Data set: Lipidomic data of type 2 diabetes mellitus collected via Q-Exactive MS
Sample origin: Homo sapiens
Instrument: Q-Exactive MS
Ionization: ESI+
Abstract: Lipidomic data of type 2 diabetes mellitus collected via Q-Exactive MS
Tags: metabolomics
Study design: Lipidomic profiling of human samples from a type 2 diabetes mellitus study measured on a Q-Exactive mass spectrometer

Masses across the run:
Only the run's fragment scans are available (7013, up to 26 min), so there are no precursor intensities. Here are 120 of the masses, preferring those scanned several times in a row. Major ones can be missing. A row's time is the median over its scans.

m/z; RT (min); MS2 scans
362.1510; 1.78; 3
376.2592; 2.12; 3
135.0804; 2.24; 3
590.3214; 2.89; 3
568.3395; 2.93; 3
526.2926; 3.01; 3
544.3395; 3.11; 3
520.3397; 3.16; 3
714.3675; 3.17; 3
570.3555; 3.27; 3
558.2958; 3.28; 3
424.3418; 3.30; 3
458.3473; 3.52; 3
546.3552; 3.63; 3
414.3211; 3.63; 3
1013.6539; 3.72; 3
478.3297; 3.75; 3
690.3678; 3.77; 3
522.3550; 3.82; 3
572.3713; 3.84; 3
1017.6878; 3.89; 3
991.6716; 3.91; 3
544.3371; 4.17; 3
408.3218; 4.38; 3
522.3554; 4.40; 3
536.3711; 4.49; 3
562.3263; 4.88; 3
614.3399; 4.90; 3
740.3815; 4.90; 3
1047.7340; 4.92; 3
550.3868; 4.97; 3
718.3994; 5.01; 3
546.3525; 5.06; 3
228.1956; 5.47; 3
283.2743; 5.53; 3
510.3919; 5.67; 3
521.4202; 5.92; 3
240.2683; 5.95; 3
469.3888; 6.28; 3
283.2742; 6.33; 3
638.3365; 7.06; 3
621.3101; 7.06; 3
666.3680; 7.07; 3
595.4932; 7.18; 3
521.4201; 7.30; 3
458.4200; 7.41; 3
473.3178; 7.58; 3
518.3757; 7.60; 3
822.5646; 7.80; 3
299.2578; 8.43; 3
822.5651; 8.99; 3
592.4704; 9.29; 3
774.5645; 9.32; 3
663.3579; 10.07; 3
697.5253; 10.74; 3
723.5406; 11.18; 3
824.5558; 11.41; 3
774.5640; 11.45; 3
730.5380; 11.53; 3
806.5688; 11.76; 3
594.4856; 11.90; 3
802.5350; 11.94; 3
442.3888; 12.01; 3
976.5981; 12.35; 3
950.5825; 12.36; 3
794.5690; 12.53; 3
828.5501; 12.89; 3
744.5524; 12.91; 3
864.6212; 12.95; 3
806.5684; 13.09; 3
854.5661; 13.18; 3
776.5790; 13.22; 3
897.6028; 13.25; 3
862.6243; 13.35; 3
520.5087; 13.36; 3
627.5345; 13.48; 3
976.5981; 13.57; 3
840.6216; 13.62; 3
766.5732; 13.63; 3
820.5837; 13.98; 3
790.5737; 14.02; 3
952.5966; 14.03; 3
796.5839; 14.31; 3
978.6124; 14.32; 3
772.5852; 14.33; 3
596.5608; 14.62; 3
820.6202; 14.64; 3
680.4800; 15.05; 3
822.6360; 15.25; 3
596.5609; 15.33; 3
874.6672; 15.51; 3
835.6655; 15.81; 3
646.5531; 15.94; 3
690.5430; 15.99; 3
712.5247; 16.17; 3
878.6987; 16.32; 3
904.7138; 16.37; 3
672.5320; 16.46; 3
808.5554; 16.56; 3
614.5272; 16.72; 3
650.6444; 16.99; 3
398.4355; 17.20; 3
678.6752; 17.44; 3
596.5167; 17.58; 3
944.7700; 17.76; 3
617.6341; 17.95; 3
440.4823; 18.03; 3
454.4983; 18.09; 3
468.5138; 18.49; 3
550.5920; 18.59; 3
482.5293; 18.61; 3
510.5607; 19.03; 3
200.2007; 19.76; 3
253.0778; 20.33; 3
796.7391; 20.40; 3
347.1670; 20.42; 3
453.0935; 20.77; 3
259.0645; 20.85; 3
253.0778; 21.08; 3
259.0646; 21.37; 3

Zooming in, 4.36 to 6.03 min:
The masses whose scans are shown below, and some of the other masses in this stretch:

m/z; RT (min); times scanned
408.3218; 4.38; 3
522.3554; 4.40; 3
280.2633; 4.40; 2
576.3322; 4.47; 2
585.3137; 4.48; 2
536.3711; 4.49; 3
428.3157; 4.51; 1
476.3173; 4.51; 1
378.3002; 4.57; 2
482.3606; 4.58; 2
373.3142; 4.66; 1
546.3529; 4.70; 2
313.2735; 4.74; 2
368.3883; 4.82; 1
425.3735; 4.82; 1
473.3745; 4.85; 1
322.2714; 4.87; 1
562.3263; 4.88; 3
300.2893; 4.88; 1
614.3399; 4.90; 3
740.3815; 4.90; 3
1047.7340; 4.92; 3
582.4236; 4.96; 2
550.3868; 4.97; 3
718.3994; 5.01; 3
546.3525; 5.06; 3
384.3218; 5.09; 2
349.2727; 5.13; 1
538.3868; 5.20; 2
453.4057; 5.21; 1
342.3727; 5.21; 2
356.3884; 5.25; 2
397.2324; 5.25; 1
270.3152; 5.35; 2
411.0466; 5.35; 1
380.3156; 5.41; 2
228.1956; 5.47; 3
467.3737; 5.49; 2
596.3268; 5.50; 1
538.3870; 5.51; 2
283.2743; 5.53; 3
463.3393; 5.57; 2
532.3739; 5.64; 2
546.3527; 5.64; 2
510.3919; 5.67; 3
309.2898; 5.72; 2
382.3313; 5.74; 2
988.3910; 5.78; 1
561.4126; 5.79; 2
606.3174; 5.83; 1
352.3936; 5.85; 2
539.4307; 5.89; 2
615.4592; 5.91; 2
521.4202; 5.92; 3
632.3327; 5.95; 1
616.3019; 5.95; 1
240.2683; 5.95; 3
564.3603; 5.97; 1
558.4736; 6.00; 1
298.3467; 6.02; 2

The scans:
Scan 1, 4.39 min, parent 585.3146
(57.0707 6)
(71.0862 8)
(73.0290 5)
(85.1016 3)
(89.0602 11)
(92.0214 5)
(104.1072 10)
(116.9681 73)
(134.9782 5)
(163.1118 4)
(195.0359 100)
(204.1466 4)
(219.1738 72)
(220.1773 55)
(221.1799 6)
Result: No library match. No confident formula. Low-mass fragments fit 104.1072 C5H14NO+, 89.0602 C4H9O2+, 71.0862 C5H11+.

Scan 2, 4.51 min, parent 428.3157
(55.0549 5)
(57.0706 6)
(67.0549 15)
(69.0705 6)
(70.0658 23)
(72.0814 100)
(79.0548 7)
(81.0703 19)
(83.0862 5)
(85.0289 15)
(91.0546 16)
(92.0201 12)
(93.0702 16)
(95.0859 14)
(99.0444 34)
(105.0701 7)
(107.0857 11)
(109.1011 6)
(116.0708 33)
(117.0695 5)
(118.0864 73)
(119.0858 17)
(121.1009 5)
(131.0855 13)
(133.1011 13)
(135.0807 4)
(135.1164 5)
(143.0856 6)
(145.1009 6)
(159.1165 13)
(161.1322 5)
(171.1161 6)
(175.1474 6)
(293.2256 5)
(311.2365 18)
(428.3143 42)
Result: Tentatively the lipid FA 22:6 amide of valine (C27H41NO3, [M+H]+). Estimated probability 0.52.
Peaks: 428.3143 C27H42NO3+ precursor; 161.1322 C12H17+; 159.1165 C12H15+; 145.1009 C11H13+; 143.0856 C11H11+; 135.1164 C10H15+; 135.0807 C9H11O+; 133.1011 C10H13+; 131.0855 C10H11+; 121.1009 C9H13+; 119.0858 C9H11+; 118.0864 C5H12NO2+; 117.0695 C9H9+; 116.0708 C5H10NO2+; 109.1011 C8H13+; 107.0857 C8H11+; 105.0701 C8H9+; 99.0444 C5H7O2+; 95.0859 C7H11+; 93.0702 C7H9+; 91.0546 C7H7+; 85.0289 C4H5O2+; 83.0862 C6H11+; 81.0703 C6H9+; 79.0548 C6H7+; 72.0814 C4H10N+; 70.0658 C4H8N+; 69.0705 C5H9+; 67.0549 C5H7+; 57.0706 C4H9+; 55.0549 C4H7+

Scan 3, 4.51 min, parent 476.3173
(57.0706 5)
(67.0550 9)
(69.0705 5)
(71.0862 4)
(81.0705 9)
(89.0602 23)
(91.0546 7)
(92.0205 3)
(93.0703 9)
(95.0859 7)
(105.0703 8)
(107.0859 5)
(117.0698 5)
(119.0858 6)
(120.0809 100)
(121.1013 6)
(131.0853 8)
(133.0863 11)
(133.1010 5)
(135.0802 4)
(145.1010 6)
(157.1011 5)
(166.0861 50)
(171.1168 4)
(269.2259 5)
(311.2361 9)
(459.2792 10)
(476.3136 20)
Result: Tentatively the lipid FA 22:6 amide of phenylalanine (C31H41NO3, [M+H]+). Estimated probability 0.57.
Peaks: 476.3136 C31H42NO3+ precursor; 171.1168 C13H15+; 166.0861 C9H12NO2+; 157.1011 C12H13+; 145.1010 C11H13+; 135.0802 C9H11O+; 133.1010 C10H13+; 131.0853 C10H11+; 121.1013 C9H13+; 120.0809 C8H10N+; 119.0858 C9H11+; 117.0698 C9H9+; 107.0859 C8H11+; 105.0703 C8H9+; 95.0859 C7H11+; 93.0703 C7H9+; 91.0546 C7H7+; 81.0705 C6H9+; 71.0862 C5H11+; 69.0705 C5H9+; 67.0550 C5H7+; 57.0706 C4H9+

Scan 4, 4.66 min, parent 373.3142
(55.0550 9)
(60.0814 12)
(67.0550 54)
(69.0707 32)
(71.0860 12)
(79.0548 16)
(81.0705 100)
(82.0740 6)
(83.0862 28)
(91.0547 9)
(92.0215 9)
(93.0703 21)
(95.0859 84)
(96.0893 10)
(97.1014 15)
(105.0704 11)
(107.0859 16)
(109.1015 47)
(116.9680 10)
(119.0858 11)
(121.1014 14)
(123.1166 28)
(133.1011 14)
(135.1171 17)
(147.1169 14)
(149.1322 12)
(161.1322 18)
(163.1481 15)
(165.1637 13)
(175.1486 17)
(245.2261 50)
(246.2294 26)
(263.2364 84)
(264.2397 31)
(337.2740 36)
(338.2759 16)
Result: Probably MG 18:2, C21H38O4, as [M+NH4]+. What was isolated is the M+1 isotope of that ion. Estimated probability 0.74.

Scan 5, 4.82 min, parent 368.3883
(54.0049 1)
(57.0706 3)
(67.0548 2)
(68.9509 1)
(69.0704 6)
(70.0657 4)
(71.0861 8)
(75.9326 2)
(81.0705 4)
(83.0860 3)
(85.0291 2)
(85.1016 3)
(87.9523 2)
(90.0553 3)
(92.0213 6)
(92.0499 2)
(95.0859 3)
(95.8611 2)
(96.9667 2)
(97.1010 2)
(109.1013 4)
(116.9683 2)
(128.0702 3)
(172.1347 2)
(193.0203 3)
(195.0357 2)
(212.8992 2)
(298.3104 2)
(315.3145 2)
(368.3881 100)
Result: Best ion formula, uncertain: C24H50NO+. Estimated probability 0.80.
Peaks: 368.3881 C24H50NO+ precursor; 298.3104 C19H40NO+ (loss of C5H10); 109.1013 C8H13+; 97.1010 C7H13+; 95.0859 C7H11+; 85.1016 C6H13+; 83.0860 C6H11+; 81.0705 C6H9+; 71.0861 C5H11+; 70.0657 C4H8N+; 69.0704 C5H9+; 67.0548 C5H7+; 57.0706 C4H9+

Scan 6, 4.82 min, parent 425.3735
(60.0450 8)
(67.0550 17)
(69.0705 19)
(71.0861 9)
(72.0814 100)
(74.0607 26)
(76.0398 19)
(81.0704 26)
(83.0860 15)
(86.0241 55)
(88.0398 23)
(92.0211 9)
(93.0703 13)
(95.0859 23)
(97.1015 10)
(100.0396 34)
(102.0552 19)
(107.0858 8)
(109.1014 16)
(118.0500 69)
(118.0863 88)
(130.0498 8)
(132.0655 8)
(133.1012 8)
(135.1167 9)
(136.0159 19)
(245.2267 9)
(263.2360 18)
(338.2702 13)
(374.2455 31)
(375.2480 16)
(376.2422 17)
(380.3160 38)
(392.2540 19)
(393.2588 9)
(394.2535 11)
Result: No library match. Tentative formulas, best first: C25H49N2O3+, score 0.68. If right, neutral C25H48N2O3, [M+H]+. Under C25H49N2O3+: assigned product ions: 380.3160 C23H42NO3+, 338.2702 C20H36NO3+, 135.1167 C10H15+, 133.1012 C10H13+, 132.0655 C5H10NO3+, 130.0498 C5H8NO3+, 118.0863 C5H12NO2+, 118.0500 C4H8NO3+, 109.1014 C8H13+, 107.0858 C8H11+, 102.0552 C4H8NO2+, 100.0396 C4H6NO2+, 97.1015 C7H13+, 95.0859 C7H11+, 93.0703 C7H9+, 88.0398 C3H6NO2+, 86.0241 C3H4NO2+, 83.0860 C6H11+, 81.0704 C6H9+, 76.0398 C2H6NO2+, 74.0607 C3H8NO+, 72.0814 C4H10N+, 71.0861 C5H11+, 69.0705 C5H9+, 67.0550 C5H7+, 60.0450 C2H6NO+. Neutral losses: C2H7N to 380.3160.

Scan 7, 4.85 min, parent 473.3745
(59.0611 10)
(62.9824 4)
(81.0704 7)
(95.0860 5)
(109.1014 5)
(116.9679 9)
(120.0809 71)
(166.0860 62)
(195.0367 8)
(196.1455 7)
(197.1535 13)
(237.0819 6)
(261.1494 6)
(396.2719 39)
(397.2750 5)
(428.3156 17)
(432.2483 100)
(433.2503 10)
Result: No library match. No confident formula. Low-mass fragments fit 120.0809 C8H10N+, 81.0704 C6H9+. Possible markers: 120.0809 (phenylalanine immonium).

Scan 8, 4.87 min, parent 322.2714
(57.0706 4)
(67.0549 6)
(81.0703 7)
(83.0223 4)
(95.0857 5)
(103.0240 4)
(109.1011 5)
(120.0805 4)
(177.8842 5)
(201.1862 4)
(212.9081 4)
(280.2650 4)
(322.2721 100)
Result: Likely Palmitoylethanolamide, CCCCCCCCCCCCCCCC(=O)NCCO or a close isomer (C18H37NO2, [M+Na]+). Estimated probability 0.82. Likely class: Organonitrogen compounds. Another ion of the same compound would help confirm this.
Peaks: 322.2721 C18H37NNaO2+ precursor; 280.2650 C18H34NO+; 201.1862 C12H25O2+; 109.1011 C8H13+; 95.0857 C7H11+; 81.0703 C6H9+; 67.0549 C5H7+; 57.0706 C4H9+

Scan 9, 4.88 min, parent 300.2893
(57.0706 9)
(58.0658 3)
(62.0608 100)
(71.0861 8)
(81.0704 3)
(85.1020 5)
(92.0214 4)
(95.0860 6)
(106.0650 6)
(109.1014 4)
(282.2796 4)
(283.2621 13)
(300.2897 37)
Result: Appears at about the same time as scan 8, and the two masses fit one molecule, C18H37NO2, as [M+Na]+ there and [M+H]+ here. Palmitoylethanolamide, CCCCCCCCCCCCCCCC(=O)NCCO or a close isomer (C18H37NO2, [M+H]+). Estimated probability 0.94.
Peaks: 300.2897 C18H38NO2+ precursor; 95.0860 C7H11+; 85.1020 C6H13+; 71.0861 C5H11+; 62.0608 C2H8NO+; 57.0706 C4H9+
Possible structures for C18H37NO2 [M+H]+ (probability): 0.44 Palmitoylethanolamide, CCCCCCCCCCCCCCCC(=O)NCCO; 0.56 something else

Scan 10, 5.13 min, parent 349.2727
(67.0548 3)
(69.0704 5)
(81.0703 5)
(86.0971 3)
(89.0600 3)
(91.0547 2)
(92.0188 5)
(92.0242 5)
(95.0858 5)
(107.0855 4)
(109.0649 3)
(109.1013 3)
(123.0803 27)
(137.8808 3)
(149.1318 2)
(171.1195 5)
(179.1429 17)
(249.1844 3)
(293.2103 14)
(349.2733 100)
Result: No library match. No confident formula. Neutral losses: C4H8 to 293.2103. Low-mass fragments fit 123.0803 C8H11O+, 109.1013 C8H13+, 109.0649 C7H9O+, 107.0855 C8H11+, 95.0858 C7H11+, 92.0242 C4H2N3+, 91.0547 C7H7+, 89.0600 C4H9O2+, 86.0971 C5H12N+, 81.0703 C6H9+, 69.0704 C5H9+, 67.0548 C5H7+.

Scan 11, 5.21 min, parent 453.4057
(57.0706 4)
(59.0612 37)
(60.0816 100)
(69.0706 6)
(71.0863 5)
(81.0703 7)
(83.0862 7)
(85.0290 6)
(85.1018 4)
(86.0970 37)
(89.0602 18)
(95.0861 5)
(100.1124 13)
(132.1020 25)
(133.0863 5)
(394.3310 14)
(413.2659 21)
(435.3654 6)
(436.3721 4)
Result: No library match. No confident formula. Low-mass fragments fit 133.0863 C6H13O3+, 132.1020 C6H14NO2+, 100.1124 C6H14N+, 95.0861 C7H11+, 89.0602 C4H9O2+, 86.0970 C5H12N+, 85.0290 C4H5O2+, 83.0862 C6H11+, 81.0703 C6H9+, 71.0863 C5H11+, 69.0706 C5H9+. Possible markers: 89.0602 (polyethylene glycol unit), 86.0970 (leucine or isoleucine immonium).

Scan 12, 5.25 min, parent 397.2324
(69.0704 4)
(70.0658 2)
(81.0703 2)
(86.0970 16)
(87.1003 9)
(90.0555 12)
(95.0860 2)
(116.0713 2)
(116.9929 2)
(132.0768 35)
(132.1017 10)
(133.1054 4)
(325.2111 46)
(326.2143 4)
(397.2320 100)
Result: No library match. No confident formula. Low-mass fragments fit 95.0860 C7H11+, 90.0555 C3H8NO2+, 86.0970 C5H12N+, 70.0658 C4H8N+, 69.0704 C5H9+. Possible markers: 86.0970 (leucine or isoleucine immonium).

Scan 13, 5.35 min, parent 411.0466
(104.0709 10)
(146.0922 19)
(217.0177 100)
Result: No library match. Tentative formulas, best first: C11H17N4O9P2+, score 0.25. Low-mass fragments fit 104.0709 C4H10NO2+.

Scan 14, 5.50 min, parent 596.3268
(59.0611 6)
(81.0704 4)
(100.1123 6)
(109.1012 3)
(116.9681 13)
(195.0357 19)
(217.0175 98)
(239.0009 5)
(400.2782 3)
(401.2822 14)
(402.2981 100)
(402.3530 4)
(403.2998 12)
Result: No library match. No confident formula. Low-mass fragments fit 100.1123 C6H14N+, 59.0611 C2H7N2+.

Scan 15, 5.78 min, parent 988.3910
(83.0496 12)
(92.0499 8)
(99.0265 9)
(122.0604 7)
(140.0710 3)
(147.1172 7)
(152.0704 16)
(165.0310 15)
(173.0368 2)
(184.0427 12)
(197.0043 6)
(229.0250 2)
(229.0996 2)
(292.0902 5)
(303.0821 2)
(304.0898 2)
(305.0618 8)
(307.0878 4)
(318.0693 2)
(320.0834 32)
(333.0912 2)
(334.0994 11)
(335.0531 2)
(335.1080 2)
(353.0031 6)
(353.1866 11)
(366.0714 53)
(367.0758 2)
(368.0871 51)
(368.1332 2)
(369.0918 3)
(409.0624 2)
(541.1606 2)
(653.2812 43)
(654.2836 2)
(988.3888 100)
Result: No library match. No confident formula. Low-mass fragments fit 147.1172 C11H15+, 122.0604 C7H8NO+, 92.0499 C6H6N+, 83.0496 C5H7O+.

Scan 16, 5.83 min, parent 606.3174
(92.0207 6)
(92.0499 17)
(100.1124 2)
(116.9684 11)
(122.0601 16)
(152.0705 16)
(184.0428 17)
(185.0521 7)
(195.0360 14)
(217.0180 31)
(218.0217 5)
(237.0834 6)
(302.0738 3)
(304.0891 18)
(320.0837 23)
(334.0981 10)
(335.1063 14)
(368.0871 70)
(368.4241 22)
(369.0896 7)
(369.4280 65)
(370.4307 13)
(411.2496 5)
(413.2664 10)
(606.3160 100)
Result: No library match. No confident formula. Low-mass fragments fit 152.0705 C8H10NO2+, 122.0601 C7H8NO+, 92.0499 C6H6N+.

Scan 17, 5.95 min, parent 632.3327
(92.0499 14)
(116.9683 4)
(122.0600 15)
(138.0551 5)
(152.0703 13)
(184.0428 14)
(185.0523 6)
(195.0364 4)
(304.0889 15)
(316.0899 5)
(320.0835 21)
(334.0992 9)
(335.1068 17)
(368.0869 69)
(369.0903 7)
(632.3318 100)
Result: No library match. No confident formula. Low-mass fragments fit 138.0551 C7H8NO2+, 122.0600 C7H8NO+, 92.0499 C6H6N+.

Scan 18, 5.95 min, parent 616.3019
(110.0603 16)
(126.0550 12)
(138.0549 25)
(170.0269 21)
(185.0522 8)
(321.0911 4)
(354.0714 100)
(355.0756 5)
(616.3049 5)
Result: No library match. No confident formula. Low-mass fragments fit 138.0549 C7H8NO2+, 126.0550 C6H8NO2+, 110.0603 C6H8NO+.

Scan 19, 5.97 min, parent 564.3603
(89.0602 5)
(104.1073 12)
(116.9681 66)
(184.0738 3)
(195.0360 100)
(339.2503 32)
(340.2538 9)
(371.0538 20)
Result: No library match. No confident formula. Low-mass fragments fit 104.1073 C5H14NO+, 89.0602 C4H9O2+.

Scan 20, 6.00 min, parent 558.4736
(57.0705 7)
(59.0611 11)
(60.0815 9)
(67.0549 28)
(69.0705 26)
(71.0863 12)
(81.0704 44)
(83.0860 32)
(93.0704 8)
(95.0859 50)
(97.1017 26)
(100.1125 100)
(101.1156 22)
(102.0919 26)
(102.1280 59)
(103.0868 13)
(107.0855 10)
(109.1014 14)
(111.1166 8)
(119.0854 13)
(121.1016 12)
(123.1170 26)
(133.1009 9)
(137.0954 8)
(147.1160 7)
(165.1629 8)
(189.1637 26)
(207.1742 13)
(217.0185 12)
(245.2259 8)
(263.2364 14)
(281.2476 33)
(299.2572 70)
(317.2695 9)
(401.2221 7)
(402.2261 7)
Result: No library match. No confident formula. Low-mass fragments fit 123.1170 C9H15+, 121.1016 C9H13+, 119.0854 C9H11+, 111.1166 C8H15+, 109.1014 C8H13+, 107.0855 C8H11+, 103.0868 C4H11N2O+, 102.1280 C6H16N+, 102.0919 C5H12NO+, 100.1125 C6H14N+, 97.1017 C7H13+, 95.0859 C7H11+, 93.0704 C7H9+, 83.0860 C6H11+, 81.0704 C6H9+, 69.0705 C5H9+, 67.0549 C5H7+, 57.0705 C4H9+.

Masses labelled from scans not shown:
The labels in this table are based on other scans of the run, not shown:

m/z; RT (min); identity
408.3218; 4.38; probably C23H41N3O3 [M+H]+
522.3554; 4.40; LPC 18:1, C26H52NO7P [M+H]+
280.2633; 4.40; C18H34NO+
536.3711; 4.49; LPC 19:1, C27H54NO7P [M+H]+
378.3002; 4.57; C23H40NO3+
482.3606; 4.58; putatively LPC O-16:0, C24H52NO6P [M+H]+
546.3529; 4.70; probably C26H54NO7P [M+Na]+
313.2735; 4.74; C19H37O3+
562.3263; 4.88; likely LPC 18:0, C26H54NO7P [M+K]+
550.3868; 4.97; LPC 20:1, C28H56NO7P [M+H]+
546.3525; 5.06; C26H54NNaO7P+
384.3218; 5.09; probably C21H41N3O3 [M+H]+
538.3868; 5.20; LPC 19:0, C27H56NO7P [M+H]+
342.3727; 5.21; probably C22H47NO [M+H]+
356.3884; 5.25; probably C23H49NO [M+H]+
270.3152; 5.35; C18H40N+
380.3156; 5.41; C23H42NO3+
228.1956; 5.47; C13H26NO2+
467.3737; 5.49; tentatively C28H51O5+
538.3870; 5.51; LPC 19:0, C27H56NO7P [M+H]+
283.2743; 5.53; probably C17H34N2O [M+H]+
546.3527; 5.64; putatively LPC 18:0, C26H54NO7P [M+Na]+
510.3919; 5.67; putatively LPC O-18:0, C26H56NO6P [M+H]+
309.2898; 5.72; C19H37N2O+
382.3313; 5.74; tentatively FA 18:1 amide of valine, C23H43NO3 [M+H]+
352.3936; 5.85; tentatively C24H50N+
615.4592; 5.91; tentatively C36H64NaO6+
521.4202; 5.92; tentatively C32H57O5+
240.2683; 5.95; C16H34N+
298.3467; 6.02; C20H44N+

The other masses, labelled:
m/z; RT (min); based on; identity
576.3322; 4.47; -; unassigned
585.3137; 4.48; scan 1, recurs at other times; unassigned (perhaps background, or a peak's tail)
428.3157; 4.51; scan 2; tentatively FA 22:6 amide of valine, C27H41NO3 [M+H]+
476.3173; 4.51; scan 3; tentatively FA 22:6 amide of phenylalanine, C31H41NO3 [M+H]+
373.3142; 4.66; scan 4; perhaps an isotope peak of C21H42NO4+
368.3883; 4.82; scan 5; tentatively C24H50NO+
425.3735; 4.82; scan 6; unassigned
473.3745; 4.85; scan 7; unassigned
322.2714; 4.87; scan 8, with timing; probably [M+Na]+ of the molecule that gives 300.2893 (Palmitoylethanolamide or an isomer)
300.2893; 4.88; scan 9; Palmitoylethanolamide or an isomer, C18H37NO2 [M+H]+
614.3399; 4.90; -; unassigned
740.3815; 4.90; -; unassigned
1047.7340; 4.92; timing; probably [2M+H]+ of the molecule that gives 562.3263 (likely LPC 18:0)
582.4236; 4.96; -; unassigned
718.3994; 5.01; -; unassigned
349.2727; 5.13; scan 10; unassigned
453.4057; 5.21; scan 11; unassigned
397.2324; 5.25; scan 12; unassigned
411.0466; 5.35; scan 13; unassigned
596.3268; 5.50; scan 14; unassigned
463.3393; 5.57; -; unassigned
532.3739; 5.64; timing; probably [M+Na]+ of the molecule that gives 510.3919 (putatively LPC O-18:0)
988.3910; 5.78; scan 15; unassigned
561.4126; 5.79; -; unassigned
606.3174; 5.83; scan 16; unassigned
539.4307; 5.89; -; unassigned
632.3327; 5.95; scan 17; unassigned
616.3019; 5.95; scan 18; unassigned
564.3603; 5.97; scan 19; unassigned
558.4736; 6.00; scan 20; unassigned

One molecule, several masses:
- At 4.88 min, 2 masses probably come from one molecule, likely LPC 18:0 (C26H54NO7P): 562.3263 [M+K]+ and 1047.7340 [2M+H]+.
- At 4.88 min, 2 masses probably come from one molecule, Palmitoylethanolamide or an isomer (C18H37NO2): 300.2893 [M+H]+ and 322.2714 [M+Na]+.
- At 5.67 min, 2 masses probably come from one molecule, putatively LPC O-18:0 (C26H56NO6P): 510.3919 [M+H]+ and 532.3739 [M+Na]+.